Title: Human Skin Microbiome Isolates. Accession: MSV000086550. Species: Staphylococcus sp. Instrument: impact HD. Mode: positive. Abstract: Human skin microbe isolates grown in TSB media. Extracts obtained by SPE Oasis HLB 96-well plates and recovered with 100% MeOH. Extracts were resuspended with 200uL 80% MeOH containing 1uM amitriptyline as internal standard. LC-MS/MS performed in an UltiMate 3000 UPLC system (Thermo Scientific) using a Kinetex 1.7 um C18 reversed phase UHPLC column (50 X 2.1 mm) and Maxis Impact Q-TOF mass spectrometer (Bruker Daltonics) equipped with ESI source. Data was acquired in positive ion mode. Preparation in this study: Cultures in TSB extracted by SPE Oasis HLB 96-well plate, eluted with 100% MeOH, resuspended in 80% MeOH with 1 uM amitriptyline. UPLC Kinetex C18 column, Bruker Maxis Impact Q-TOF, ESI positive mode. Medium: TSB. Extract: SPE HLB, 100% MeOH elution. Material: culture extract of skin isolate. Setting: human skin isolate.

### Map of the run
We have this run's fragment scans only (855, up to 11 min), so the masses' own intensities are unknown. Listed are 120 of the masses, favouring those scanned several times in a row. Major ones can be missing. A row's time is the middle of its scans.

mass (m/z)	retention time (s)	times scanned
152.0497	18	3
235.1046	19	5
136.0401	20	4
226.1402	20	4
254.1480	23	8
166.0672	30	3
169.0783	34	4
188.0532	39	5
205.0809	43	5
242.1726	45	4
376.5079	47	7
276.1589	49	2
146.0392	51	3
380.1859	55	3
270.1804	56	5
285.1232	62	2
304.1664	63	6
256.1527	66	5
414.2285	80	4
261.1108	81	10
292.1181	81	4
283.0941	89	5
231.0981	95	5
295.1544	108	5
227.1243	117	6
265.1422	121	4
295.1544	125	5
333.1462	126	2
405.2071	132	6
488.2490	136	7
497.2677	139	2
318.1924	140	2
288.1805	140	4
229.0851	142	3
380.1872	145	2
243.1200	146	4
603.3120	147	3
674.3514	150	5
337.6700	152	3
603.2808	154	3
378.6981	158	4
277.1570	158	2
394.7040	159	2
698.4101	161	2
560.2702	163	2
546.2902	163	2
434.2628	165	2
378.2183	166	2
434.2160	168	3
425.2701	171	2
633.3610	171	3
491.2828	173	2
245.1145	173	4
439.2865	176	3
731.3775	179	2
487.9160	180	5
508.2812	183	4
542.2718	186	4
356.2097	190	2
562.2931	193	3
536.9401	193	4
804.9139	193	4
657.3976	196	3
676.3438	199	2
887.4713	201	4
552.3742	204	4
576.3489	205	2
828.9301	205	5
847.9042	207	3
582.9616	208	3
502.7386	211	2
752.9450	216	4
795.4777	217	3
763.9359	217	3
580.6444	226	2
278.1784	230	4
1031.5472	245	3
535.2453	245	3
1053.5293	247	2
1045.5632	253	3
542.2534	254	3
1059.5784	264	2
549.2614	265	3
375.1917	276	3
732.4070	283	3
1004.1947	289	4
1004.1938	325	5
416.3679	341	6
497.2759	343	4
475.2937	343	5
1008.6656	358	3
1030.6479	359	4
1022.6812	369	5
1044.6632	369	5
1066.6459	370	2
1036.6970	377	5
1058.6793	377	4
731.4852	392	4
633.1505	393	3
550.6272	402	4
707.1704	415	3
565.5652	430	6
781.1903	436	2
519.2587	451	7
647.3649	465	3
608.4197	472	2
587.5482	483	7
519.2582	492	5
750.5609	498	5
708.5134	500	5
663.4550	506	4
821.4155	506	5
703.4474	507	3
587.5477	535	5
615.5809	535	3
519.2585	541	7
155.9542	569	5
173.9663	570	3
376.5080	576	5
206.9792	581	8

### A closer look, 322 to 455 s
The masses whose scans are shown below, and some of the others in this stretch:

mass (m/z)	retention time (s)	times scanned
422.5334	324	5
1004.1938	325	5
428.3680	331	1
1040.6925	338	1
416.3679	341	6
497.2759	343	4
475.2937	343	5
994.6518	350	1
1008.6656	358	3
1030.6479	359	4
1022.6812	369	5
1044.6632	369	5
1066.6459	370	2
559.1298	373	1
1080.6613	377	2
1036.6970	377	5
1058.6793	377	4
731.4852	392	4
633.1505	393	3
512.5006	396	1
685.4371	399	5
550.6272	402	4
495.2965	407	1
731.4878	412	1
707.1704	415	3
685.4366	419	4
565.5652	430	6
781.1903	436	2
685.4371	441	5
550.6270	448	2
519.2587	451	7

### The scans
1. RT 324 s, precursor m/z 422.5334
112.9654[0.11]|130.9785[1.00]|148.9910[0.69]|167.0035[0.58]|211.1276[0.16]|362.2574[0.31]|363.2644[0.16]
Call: Reads as inorganic or metal-containing ion.

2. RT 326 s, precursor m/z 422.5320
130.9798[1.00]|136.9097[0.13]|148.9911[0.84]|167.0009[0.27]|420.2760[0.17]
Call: Reads as inorganic or metal-containing ion.

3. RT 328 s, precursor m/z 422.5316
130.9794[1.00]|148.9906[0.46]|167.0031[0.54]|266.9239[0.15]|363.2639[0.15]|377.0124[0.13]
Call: Reads as inorganic or metal-containing ion.

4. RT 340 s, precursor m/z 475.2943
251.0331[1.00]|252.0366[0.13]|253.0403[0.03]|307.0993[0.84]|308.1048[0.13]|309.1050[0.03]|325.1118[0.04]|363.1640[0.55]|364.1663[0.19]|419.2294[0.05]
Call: Tentative composition C26H35N8O+. Another ion of the same compound would help confirm this. Some main peaks are unassigned, so the spectrum may be mixed.

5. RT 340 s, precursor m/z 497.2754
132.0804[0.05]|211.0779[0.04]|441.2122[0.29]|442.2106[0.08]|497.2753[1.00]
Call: Tentative composition C26H34N8NaO+.
Fragment ions:
m/z 132.0804 C9H10N+
m/z 441.2122 C22H26N8NaO+ (C4H8 lost)
m/z 497.2753 C26H34N8NaO+ (precursor)

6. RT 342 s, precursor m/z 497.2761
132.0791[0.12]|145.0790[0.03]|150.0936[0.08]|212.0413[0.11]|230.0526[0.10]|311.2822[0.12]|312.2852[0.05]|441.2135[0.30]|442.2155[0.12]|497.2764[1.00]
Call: Tentative composition C26H34N8NaO+. A better scan would help confirm this.
Fragment ions:
m/z 132.0791 C7H11NNa+
m/z 212.0413 C7H5N6NaO+•
m/z 441.2135 C22H26N8NaO+ (C4H8 lost)
m/z 497.2764 C26H34N8NaO+ (precursor)

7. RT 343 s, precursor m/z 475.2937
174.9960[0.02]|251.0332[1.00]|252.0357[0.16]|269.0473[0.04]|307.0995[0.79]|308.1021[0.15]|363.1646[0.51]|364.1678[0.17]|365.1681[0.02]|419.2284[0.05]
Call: Tentative composition C26H35N8O+. Another ion of the same compound would help confirm this.

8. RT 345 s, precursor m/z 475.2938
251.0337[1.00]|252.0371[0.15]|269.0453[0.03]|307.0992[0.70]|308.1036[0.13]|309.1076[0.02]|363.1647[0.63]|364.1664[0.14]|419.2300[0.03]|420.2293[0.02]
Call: Tentative composition C26H35N8O+. Another ion of the same compound would help confirm this.

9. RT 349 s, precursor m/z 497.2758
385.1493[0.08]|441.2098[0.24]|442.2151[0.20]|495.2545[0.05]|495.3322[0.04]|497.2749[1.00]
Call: Tentative composition C27H37N4O5+. A better scan would help confirm this.

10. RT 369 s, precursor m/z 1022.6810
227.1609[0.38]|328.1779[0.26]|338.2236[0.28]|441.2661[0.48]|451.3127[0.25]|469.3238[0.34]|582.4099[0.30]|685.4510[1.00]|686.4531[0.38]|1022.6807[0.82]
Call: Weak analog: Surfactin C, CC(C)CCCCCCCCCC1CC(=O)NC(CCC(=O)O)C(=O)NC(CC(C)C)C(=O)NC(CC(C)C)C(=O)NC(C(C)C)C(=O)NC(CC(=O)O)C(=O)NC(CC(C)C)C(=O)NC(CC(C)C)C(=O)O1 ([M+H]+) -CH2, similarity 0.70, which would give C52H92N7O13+.

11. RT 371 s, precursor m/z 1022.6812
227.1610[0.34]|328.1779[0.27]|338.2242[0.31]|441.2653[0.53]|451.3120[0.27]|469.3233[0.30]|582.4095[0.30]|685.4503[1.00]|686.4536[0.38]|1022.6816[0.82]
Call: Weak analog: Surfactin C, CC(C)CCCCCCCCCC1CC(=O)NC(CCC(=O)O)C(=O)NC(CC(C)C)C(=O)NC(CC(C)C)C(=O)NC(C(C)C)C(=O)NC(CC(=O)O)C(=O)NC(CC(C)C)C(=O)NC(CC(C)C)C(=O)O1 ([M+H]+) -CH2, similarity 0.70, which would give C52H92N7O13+.

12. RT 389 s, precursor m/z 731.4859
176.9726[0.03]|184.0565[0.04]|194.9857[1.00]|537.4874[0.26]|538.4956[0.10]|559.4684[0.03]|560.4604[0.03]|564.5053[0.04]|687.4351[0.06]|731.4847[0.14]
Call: The ion is C37H73NaO10P+. Another ion of the same compound would help confirm this.

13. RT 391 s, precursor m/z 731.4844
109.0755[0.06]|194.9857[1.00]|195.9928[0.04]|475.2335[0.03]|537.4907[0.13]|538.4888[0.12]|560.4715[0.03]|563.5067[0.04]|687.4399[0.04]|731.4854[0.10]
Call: The ion is C37H73NaO10P+. Another ion of the same compound would help confirm this.

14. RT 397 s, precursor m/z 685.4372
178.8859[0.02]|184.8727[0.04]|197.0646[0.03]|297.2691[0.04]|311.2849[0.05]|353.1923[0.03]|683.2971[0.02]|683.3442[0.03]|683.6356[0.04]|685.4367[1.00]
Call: Tentative composition C42H63NaO4P+. A better scan would help confirm this.

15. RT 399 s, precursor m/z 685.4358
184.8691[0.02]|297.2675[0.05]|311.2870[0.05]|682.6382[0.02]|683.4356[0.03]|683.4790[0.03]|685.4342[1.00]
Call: Tentative composition C42H63NaO4P+. A better scan would help confirm this.

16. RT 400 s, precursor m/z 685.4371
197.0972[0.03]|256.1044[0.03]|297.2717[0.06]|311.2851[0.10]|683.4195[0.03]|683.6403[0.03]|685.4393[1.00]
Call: Tentative composition C42H63NaO4P+. A better scan would help confirm this.

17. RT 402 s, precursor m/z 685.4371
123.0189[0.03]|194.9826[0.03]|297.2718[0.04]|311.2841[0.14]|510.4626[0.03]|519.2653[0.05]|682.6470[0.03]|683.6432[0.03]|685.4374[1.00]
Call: Tentative composition C42H63NaO4P+. A better scan would help confirm this.

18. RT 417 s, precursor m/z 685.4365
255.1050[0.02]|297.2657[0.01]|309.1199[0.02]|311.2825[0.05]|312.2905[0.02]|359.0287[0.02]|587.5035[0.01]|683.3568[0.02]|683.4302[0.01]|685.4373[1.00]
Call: The ion is C42H63NaO4P+. Another ion of the same compound would help confirm this.

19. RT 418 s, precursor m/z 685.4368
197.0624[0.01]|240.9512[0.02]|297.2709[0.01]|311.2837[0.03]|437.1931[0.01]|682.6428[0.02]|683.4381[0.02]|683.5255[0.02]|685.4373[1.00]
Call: The ion is C42H63NaO4P+. Another ion of the same compound would help confirm this.

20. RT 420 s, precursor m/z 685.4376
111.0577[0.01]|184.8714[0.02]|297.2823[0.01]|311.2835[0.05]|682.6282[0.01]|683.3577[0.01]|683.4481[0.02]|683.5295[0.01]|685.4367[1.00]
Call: The ion is C42H63NaO4P+. Another ion of the same compound would help confirm this.

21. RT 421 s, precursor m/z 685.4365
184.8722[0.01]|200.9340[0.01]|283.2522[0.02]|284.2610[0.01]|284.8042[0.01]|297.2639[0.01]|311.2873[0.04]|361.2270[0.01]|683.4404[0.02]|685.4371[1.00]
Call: Tentative composition C37H67O7P2+. A better scan would help confirm this.

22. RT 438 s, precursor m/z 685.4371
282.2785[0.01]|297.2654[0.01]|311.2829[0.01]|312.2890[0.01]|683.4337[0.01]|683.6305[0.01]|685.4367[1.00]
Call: Tentative composition C37H67O7P2+. A better scan would help confirm this.

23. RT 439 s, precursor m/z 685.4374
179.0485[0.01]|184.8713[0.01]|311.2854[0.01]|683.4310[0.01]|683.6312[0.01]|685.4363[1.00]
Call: Tentative composition C37H67O7P2+. A better scan would help confirm this.

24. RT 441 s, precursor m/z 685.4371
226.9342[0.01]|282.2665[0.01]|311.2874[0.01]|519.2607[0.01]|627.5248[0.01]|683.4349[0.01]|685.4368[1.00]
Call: Tentative composition C37H67O7P2+. A better scan would help confirm this.

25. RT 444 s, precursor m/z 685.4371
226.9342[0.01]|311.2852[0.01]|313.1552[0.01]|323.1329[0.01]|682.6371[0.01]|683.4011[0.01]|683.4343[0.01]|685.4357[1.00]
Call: Tentative composition C37H67O7P2+. A better scan would help confirm this.

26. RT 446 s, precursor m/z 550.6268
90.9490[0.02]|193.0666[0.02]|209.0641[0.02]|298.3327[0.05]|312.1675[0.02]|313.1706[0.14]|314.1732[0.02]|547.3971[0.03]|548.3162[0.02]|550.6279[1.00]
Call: Reads as inorganic or metal-containing ion. A better scan would help confirm this.

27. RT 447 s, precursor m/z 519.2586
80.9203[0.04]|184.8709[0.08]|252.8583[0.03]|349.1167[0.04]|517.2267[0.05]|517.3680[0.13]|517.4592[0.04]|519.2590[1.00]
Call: Tentative composition C27H34F3N4O3+. A better scan would help confirm this.

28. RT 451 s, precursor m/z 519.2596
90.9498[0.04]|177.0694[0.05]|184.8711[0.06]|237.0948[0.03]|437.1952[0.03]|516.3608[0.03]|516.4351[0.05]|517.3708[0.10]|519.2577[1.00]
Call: Tentative composition C27H34F3N4O3+. A better scan would help confirm this.

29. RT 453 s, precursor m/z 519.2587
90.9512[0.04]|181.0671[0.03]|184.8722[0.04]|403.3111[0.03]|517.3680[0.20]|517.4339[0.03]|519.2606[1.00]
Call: Tentative composition C27H34F3N4O3+. A better scan would help confirm this.

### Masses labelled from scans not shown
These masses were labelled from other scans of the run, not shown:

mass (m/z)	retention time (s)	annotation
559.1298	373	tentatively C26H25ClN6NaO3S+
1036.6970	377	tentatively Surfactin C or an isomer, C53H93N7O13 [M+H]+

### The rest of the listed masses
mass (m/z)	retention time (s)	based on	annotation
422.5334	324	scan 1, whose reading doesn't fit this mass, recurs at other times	no label (perhaps background, or a peak's tail)
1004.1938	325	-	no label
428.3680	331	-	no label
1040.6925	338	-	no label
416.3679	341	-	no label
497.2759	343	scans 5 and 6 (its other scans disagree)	tentatively C26H34N8NaO+
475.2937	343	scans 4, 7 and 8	tentatively C26H35N8O+ (the spectrum may be mixed)
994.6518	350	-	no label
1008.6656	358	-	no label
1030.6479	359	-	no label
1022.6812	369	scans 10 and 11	no label
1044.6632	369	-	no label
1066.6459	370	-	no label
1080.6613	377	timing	probably [M+2Na-H]+ of the molecule that gives 1036.6970 (tentatively Surfactin C or an isomer)
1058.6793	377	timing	probably [M+Na]+ of the molecule that gives 1036.6970 (tentatively Surfactin C or an isomer)
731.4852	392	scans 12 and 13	probably C37H73NaO10P+
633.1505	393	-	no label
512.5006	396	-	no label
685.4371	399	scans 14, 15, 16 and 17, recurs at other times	tentatively C42H63NaO4P+ (perhaps background, or a peak's tail)
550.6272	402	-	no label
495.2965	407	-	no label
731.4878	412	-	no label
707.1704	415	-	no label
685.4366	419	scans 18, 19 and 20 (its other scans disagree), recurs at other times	probably C42H63NaO4P+ (perhaps background, or a peak's tail)
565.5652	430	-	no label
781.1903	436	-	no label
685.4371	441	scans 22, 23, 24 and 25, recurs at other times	tentatively C37H67O7P2+ (perhaps background, or a peak's tail)
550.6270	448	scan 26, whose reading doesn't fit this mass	no label
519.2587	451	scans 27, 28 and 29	tentatively C27H34F3N4O3+

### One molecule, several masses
- At 377 s, 3 masses probably come from one molecule, tentatively Surfactin C or an isomer (C53H93N7O13): 1036.6970 [M+H]+, 1058.6793 [M+Na]+ and 1080.6613 [M+2Na-H]+.